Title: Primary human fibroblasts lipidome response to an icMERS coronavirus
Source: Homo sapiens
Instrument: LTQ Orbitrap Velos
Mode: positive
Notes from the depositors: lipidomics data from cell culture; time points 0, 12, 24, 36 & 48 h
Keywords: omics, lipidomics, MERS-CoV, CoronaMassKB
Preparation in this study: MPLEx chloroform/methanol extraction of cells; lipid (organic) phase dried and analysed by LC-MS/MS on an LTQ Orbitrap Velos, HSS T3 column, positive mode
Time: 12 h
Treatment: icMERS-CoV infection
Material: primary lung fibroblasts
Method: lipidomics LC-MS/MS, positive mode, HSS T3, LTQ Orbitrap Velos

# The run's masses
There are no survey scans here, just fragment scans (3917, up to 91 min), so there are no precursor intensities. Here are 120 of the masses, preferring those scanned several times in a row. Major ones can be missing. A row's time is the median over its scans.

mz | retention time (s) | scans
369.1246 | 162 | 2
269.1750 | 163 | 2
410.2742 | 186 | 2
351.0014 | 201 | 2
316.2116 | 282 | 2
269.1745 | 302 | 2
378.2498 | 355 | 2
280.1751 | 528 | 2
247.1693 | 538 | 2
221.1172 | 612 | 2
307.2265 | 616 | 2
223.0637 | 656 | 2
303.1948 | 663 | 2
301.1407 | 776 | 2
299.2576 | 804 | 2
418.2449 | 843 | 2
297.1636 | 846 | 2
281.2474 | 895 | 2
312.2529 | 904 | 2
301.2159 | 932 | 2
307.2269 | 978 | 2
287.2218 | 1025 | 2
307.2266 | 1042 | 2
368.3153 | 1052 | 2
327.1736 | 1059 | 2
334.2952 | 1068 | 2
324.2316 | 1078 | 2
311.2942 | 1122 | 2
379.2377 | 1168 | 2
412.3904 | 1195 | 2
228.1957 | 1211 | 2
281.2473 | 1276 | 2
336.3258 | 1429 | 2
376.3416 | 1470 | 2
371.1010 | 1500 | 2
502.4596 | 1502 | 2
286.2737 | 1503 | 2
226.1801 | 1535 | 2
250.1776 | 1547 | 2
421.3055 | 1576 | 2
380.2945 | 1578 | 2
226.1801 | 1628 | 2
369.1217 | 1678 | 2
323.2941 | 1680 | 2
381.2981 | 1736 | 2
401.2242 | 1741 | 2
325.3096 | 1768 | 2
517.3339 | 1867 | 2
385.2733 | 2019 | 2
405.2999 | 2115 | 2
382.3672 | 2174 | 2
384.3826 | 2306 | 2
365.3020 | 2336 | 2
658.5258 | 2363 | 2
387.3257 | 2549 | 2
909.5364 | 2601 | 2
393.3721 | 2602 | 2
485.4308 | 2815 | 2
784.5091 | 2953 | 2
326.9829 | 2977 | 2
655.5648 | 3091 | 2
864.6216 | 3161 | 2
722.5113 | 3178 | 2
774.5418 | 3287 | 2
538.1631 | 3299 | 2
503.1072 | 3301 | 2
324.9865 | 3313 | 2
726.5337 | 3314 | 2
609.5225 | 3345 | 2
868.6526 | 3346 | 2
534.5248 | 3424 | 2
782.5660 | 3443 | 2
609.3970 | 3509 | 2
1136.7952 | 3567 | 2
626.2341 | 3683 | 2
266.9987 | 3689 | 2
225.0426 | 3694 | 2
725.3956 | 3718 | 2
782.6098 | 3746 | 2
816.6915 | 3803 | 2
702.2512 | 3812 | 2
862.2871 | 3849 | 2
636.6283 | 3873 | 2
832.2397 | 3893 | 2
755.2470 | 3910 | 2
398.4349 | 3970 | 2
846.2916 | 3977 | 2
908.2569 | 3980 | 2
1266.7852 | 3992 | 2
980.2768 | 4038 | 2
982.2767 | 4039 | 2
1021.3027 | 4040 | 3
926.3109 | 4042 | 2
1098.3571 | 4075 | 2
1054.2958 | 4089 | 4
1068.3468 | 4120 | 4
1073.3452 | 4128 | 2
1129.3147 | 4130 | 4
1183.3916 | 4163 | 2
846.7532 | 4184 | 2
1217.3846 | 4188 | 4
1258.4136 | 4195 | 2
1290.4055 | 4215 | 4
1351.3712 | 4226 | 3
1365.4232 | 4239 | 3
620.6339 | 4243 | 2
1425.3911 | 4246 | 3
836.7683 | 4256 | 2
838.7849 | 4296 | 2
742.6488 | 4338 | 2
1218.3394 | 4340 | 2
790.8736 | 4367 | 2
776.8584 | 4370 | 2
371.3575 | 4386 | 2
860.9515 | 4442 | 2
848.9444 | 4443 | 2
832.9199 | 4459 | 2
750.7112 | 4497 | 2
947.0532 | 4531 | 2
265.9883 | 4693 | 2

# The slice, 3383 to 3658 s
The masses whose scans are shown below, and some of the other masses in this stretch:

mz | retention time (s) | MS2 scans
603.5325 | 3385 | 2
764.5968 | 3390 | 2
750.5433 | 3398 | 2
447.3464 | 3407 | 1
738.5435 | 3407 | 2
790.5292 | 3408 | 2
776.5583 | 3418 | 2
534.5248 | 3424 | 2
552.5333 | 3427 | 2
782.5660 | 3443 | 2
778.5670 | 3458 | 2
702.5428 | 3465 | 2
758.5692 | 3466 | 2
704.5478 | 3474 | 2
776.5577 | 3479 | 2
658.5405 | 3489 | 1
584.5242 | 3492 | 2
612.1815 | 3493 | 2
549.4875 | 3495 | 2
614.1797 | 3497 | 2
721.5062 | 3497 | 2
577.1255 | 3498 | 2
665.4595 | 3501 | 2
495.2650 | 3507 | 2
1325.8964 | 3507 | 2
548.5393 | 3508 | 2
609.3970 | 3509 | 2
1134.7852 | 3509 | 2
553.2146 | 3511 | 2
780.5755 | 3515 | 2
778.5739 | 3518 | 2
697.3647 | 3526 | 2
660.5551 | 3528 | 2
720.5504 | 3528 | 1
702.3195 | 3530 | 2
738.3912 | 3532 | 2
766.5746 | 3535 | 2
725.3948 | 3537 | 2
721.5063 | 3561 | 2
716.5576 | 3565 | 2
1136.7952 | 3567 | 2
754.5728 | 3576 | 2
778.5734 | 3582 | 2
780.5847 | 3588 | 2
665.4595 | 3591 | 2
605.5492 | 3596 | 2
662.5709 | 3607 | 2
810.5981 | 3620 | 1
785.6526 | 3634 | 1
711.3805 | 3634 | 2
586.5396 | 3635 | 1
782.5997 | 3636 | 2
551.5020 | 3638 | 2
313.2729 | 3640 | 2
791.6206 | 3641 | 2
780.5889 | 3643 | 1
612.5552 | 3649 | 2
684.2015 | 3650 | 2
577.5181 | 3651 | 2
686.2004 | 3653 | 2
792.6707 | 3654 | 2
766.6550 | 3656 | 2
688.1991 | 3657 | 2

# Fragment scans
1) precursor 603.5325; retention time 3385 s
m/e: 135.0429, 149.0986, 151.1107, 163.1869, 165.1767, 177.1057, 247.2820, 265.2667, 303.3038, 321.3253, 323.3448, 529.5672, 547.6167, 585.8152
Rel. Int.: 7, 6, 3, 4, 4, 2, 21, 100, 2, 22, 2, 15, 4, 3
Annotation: The ion is C39H71O4+. This scan alone may not settle the call. Much of the strong signal is not assigned to this ion.

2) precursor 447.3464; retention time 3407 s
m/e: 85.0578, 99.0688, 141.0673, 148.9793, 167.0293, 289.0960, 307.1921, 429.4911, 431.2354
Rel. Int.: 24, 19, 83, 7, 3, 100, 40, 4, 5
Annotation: Best ion formula, uncertain: C28H47O4+. Much of the strong signal is not assigned to this ion.

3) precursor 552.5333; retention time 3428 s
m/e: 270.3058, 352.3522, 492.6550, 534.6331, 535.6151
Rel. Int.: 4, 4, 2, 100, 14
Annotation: Likely inorganic or metal-containing ion.

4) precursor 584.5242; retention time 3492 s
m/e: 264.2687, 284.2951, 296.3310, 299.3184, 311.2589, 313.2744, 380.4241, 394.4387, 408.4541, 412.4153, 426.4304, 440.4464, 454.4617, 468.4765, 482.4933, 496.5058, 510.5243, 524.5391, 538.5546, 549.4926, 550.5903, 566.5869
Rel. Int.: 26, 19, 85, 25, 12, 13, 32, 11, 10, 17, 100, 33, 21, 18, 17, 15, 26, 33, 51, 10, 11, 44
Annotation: The ion is C35H70NO5+. Likely class: Glycerolipids.
Peak formulas, by exact mass:
  m/z 264.2687 C18H34N+
  m/z 284.2951 C18H38NO+
  m/z 296.3310 C20H42N+
  m/z 311.2589 C19H35O3+
  m/z 313.2744 C19H37O3+
  m/z 380.4241 C26H54N+
  m/z 394.4387 C27H56N+ (C8H14O5 lost)
  m/z 412.4153 C26H54NO2+ (C9H16O3 lost)
  m/z 426.4304 C27H56NO2+ (C8H14O3 lost)
  m/z 440.4464 C28H58NO2+ (C7H12O3 lost)
  m/z 454.4617 C29H60NO2+ (C6H10O3 lost)
  m/z 468.4765 C30H62NO2+ (C5H8O3 lost)
  m/z 482.4933 C31H64NO2+ (C4H6O3 lost)
  m/z 510.5243 C33H68NO2+ (C2H2O3 lost)

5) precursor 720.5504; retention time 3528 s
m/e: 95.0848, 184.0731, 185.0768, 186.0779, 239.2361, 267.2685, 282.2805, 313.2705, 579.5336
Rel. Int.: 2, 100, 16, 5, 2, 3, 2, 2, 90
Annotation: The ion is C39H79NO8P+. Likely class: Glycerophospholipids.
Peak formulas, by exact mass:
  m/z 184.0731 C5H15NO4P+
  m/z 579.5336 C37H71O4+ (C2H8NO4P lost)

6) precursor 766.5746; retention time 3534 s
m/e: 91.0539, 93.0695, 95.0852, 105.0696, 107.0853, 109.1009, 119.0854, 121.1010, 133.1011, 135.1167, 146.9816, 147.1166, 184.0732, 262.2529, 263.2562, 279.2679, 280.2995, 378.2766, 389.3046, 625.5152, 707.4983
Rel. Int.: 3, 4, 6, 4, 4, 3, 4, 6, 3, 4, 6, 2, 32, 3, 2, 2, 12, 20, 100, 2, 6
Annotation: The ion is C44H81NO7P+. Likely class: Glycerophospholipids.
Peak formulas, by exact mass:
  m/z 93.0695 C7H9+
  m/z 95.0852 C7H11+
  m/z 121.1010 C9H13+
  m/z 135.1167 C10H15+
  m/z 184.0732 C5H15NO4P+
  m/z 280.2995 C19H38N+
  m/z 378.2766 C19H41NO4P+
  m/z 389.3046 C25H41O3+
  m/z 707.4983 C41H72O7P+ (C3H9N lost)

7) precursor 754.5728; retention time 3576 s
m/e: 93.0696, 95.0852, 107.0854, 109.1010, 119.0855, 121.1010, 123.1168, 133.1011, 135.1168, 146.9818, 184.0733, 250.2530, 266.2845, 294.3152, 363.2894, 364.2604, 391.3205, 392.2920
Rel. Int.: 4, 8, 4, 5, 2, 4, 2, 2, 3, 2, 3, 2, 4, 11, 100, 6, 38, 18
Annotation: The ion is C43H81NO7P+. Likely class: Glycerophospholipids.
Peak formulas, by exact mass:
  m/z 93.0696 C7H9+
  m/z 95.0852 C7H11+
  m/z 109.1010 C8H13+
  m/z 121.1010 C9H13+
  m/z 294.3152 C20H40N+
  m/z 363.2894 C23H39O3+
  m/z 364.2604 C18H39NO4P+
  m/z 391.3205 C25H43O3+
  m/z 392.2920 C20H43NO4P+

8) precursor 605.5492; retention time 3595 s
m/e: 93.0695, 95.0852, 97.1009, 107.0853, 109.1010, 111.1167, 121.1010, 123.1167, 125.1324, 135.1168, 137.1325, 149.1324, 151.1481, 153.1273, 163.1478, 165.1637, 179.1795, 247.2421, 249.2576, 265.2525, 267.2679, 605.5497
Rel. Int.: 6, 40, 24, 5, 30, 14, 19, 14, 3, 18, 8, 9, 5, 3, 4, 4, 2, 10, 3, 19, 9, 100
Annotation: Likely formula C39H74O5 ([M+H-H2O]+, ion C39H73O4+). Likely class: Glycerolipids.
Peak formulas, by exact mass:
  m/z 93.0695 C7H9+
  m/z 95.0852 C7H11+
  m/z 97.1009 C7H13+
  m/z 107.0853 C8H11+
  m/z 109.1010 C8H13+
  m/z 111.1167 C8H15+
  m/z 121.1010 C9H13+
  m/z 123.1167 C9H15+
  m/z 125.1324 C9H17+
  m/z 135.1168 C10H15+
  m/z 137.1325 C10H17+
  m/z 149.1324 C11H17+
  m/z 151.1481 C11H19+
  m/z 153.1273 C10H17O+
  m/z 163.1478 C12H19+
  m/z 165.1637 C12H21+
  m/z 179.1795 C13H23+
  m/z 247.2421 C18H31+
  m/z 249.2576 C18H33+
  m/z 265.2525 C18H33O+
  m/z 267.2679 C18H35O+
  m/z 605.5497 C39H73O4+ (precursor)

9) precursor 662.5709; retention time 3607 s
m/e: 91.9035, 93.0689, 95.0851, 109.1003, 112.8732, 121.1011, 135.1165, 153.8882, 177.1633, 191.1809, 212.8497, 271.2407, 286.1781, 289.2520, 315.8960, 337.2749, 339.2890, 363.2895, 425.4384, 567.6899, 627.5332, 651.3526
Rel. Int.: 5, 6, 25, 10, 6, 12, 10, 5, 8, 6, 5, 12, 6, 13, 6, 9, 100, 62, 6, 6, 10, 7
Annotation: The fragments point to diacylglycerol: DG 18:1_20:3, C41H72O5, [M+NH4]+.
Peak formulas, by exact mass:
  m/z 93.0689 C7H9+
  m/z 95.0851 C7H11+
  m/z 109.1003 C8H13+
  m/z 121.1011 C9H13+
  m/z 135.1165 C10H15+
  m/z 177.1633 C13H21+
  m/z 271.2407 C20H31+
  m/z 289.2520 C20H33O+
  m/z 339.2890 C21H39O3+
  m/z 363.2895 C23H39O3+
  m/z 627.5332 C41H71O4+ (H2O + NH3 lost)

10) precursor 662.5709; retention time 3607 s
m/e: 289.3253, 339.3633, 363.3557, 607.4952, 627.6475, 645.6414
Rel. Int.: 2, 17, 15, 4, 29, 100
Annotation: Likely inorganic or metal-containing ion.

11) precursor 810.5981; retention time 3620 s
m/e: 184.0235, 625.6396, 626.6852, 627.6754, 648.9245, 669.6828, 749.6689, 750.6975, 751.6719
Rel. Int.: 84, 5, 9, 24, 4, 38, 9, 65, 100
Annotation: Best ion formula, uncertain: C46H85NO8P+. Much of the strong signal is not assigned to this ion.

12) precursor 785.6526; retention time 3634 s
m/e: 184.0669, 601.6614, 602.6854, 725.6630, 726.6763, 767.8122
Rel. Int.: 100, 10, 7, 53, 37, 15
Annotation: Best ion formula, uncertain: C45H90N2O6P+. Much of the strong signal is not assigned to this ion.

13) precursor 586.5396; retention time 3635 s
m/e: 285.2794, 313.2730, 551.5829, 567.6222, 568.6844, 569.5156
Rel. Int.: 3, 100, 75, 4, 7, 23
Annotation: Best ion formula, uncertain: C35H72NO5+.
Peak formulas, by exact mass:
  m/z 313.2730 C19H37O3+
  m/z 569.5156 C35H69O5+ (NH3 lost)

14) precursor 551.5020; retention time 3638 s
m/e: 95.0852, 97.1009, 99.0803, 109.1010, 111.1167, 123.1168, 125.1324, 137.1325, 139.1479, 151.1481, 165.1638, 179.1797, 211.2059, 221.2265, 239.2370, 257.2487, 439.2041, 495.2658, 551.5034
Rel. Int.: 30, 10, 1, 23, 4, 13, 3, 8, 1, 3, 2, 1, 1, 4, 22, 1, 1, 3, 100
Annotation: The ion is C35H67O4+. Likely class: Glycerolipids.
Peak formulas, by exact mass:
  m/z 95.0852 C7H11+
  m/z 97.1009 C7H13+
  m/z 109.1010 C8H13+
  m/z 111.1167 C8H15+
  m/z 123.1168 C9H15+
  m/z 125.1324 C9H17+
  m/z 137.1325 C10H17+
  m/z 151.1481 C11H19+
  m/z 165.1638 C12H21+
  m/z 211.2059 C14H27O+
  m/z 221.2265 C16H29+
  m/z 239.2370 C16H31O+
  m/z 551.5034 C35H67O4+ (precursor)

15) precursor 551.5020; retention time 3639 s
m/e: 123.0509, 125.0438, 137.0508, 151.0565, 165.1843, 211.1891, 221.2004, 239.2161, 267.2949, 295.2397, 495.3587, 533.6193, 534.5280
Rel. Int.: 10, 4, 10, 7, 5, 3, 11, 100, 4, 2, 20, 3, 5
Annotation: The ion is C35H67O4+. This scan alone may not settle the call. Much of the strong signal is not assigned to this ion.

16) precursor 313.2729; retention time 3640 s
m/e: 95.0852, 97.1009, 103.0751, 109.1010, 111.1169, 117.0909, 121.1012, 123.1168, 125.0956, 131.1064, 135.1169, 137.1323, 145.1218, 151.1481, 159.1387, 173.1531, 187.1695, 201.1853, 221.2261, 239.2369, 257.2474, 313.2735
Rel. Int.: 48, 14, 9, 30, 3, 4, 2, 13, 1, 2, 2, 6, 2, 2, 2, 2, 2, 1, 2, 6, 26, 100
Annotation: The ion is C19H37O3+. Likely class: Glycerolipids.
Peak formulas, by exact mass:
  m/z 95.0852 C7H11+
  m/z 97.1009 C7H13+
  m/z 103.0751 C5H11O2+
  m/z 109.1010 C8H13+
  m/z 111.1169 C8H15+
  m/z 117.0909 C6H13O2+ (C13H24O lost)
  m/z 123.1168 C9H15+ (C10H22O3 lost)
  m/z 131.1064 C7H15O2+ (C12H22O lost)
  m/z 135.1169 C10H15+
  m/z 137.1323 C10H17+ (C9H20O3 lost)
  m/z 173.1531 C10H21O2+ (C9H16O lost)
  m/z 187.1695 C11H23O2+ (C8H14O lost)
  m/z 221.2261 C16H29+ (C3H8O3 lost)
  m/z 239.2369 C16H31O+ (C3H6O2 lost)
  m/z 257.2474 C16H33O2+ (C3H4O lost)
  m/z 313.2735 C19H37O3+ (precursor)

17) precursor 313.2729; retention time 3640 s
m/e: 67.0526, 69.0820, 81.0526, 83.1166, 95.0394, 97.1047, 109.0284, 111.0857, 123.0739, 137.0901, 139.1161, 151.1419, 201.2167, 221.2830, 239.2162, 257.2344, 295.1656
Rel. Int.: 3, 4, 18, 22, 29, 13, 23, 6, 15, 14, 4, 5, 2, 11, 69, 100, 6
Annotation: The ion is C19H37O3+. This scan alone may not settle the call. Much of the strong signal is not assigned to this ion.

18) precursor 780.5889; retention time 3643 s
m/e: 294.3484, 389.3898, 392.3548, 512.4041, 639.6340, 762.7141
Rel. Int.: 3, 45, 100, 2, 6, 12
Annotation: Tentatively the lipid PE 40:3 (C45H84NO8P, [M+H-H2O]+). This scan alone may not settle the call.

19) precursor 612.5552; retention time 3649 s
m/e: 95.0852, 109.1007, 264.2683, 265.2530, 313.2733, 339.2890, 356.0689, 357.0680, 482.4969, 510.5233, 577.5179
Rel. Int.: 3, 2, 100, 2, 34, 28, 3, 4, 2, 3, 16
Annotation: The ion is C37H74NO5+. Likely class: Glycerolipids.
Peak formulas, by exact mass:
  m/z 264.2683 C18H34N+
  m/z 313.2733 C19H37O3+
  m/z 339.2890 C21H39O3+
  m/z 577.5179 C37H69O4+ (H2O + NH3 lost)

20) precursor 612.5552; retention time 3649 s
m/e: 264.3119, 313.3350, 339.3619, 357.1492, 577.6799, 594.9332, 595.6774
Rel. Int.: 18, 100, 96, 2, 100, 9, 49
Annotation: Best ion formula, uncertain: C37H74NO5+.

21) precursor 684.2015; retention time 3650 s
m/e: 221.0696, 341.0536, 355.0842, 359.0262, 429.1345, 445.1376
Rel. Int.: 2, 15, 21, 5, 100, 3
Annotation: Likely siloxane background ion. This scan alone may not settle the call.

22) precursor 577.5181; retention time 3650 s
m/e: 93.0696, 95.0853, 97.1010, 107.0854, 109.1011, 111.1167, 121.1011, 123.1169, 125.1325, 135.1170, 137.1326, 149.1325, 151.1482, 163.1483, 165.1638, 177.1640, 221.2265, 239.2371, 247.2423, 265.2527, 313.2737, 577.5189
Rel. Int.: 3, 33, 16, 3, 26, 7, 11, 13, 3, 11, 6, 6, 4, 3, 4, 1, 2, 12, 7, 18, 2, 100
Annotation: The ion is C37H69O4+. Likely class: Glycerolipids.
Peak formulas, by exact mass:
  m/z 93.0696 C7H9+
  m/z 95.0853 C7H11+
  m/z 97.1010 C7H13+
  m/z 107.0854 C8H11+
  m/z 109.1011 C8H13+
  m/z 111.1167 C8H15+
  m/z 121.1011 C9H13+
  m/z 123.1169 C9H15+
  m/z 125.1325 C9H17+
  m/z 135.1170 C10H15+
  m/z 137.1326 C10H17+
  m/z 149.1325 C11H17+
  m/z 151.1482 C11H19+
  m/z 163.1483 C12H19+
  m/z 165.1638 C12H21+
  m/z 177.1640 C13H21+
  m/z 221.2265 C16H29+
  m/z 239.2371 C16H31O+
  m/z 247.2423 C18H31+
  m/z 265.2527 C18H33O+
  m/z 313.2737 C19H37O3+
  m/z 577.5189 C37H69O4+ (precursor)

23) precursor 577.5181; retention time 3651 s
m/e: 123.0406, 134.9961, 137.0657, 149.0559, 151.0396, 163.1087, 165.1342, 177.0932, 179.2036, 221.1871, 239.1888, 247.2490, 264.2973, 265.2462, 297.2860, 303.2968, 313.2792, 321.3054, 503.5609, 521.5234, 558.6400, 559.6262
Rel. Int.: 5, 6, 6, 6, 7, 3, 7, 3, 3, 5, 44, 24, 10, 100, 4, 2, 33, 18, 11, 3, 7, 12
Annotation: The ion is C37H69O4+. This scan alone may not settle the call. Much of the strong signal is not assigned to this ion.

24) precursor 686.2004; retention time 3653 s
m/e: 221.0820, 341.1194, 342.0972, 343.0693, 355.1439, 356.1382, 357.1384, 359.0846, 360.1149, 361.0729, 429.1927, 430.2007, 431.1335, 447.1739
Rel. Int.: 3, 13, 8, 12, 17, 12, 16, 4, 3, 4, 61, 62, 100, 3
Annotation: Likely siloxane background ion. This scan alone may not settle the call.

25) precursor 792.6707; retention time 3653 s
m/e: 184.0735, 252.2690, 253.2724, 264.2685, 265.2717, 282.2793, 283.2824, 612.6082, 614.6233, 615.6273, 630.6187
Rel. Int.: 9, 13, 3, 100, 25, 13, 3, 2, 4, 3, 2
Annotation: Tentatively the lipid HexCer 42:2;O2 (C48H91NO8, [M+H-H2O]+).
Peak formulas, by exact mass:
  m/z 252.2690 C17H34N+
  m/z 264.2685 C18H34N+
  m/z 282.2793 C18H36NO+
  m/z 614.6233 C42H80NO+ (C6H10O6 lost)

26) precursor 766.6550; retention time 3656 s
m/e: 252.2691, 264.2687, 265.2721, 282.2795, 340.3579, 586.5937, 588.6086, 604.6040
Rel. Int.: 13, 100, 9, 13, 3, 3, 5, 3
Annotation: Likely formula C46H89NO8 ([M+H-H2O]+, ion C46H88NO7+). Likely class: Sphingolipids.
Peak formulas, by exact mass:
  m/z 252.2691 C17H34N+
  m/z 264.2687 C18H34N+
  m/z 282.2795 C18H36NO+
  m/z 588.6086 C40H78NO+ (C6H10O6 lost)

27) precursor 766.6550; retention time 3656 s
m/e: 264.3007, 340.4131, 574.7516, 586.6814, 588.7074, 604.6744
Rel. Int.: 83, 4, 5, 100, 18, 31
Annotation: The ion is C46H88NO7+. This scan alone may not settle the call. Much of the strong signal is not assigned to this ion.

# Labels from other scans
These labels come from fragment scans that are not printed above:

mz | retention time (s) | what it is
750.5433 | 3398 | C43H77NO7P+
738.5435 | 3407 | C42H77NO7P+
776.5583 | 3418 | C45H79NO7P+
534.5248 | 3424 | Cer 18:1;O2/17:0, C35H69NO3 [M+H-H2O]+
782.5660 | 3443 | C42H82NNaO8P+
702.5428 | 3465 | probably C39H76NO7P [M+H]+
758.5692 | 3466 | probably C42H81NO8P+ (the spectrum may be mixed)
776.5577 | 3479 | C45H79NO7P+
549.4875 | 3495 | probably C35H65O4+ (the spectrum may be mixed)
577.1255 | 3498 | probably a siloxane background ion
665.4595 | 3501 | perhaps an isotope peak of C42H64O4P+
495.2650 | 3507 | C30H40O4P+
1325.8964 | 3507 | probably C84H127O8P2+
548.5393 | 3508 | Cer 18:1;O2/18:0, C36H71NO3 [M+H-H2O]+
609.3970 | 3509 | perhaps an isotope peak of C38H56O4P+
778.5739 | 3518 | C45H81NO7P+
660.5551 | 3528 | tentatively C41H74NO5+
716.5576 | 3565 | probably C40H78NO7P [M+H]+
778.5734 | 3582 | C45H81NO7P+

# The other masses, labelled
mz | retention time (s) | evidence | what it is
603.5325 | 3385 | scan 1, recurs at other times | probably C39H71O4+ (the spectrum may be mixed) (perhaps background, or a peak's tail)
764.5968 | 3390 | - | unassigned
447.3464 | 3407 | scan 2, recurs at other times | tentatively C28H47O4+ (the spectrum may be mixed) (perhaps background, or a peak's tail)
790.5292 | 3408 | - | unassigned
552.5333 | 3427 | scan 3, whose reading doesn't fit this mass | unassigned
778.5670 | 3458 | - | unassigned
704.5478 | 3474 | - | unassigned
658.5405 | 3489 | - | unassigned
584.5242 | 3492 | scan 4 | C35H70NO5+
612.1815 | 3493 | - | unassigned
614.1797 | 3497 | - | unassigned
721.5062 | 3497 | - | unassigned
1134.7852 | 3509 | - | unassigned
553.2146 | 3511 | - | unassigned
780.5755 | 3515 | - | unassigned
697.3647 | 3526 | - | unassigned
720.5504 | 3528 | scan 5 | C39H79NO8P+
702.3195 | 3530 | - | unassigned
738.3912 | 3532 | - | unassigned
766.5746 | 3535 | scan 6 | C44H81NO7P+
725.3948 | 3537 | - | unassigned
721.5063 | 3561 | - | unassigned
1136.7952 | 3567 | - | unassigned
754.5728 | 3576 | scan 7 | C43H81NO7P+
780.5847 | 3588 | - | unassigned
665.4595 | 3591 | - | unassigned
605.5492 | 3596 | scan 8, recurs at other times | probably C39H74O5 [M+H-H2O]+ (perhaps background, or a peak's tail)
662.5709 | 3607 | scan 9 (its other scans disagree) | DG 18:1_20:3, C41H72O5 [M+NH4]+
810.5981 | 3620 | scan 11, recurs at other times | tentatively C46H85NO8P+ (the spectrum may be mixed) (perhaps background, or a peak's tail)
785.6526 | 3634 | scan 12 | tentatively C45H90N2O6P+ (the spectrum may be mixed)
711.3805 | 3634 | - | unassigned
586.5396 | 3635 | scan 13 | tentatively C35H72NO5+
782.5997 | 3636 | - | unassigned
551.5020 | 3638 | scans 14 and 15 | C35H67O4+
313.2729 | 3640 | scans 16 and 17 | C19H37O3+
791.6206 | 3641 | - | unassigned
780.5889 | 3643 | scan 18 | tentatively PE 40:3, C45H84NO8P [M+H-H2O]+
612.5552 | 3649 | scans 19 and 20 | C37H74NO5+
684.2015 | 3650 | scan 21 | probably a siloxane background ion
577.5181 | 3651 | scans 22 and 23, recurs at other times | C37H69O4+ (perhaps background, or a peak's tail)
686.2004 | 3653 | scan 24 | probably a siloxane background ion
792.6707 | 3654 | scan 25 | tentatively HexCer 42:2;O2, C48H91NO8 [M+H-H2O]+
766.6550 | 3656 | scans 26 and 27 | probably C46H89NO8 [M+H-H2O]+
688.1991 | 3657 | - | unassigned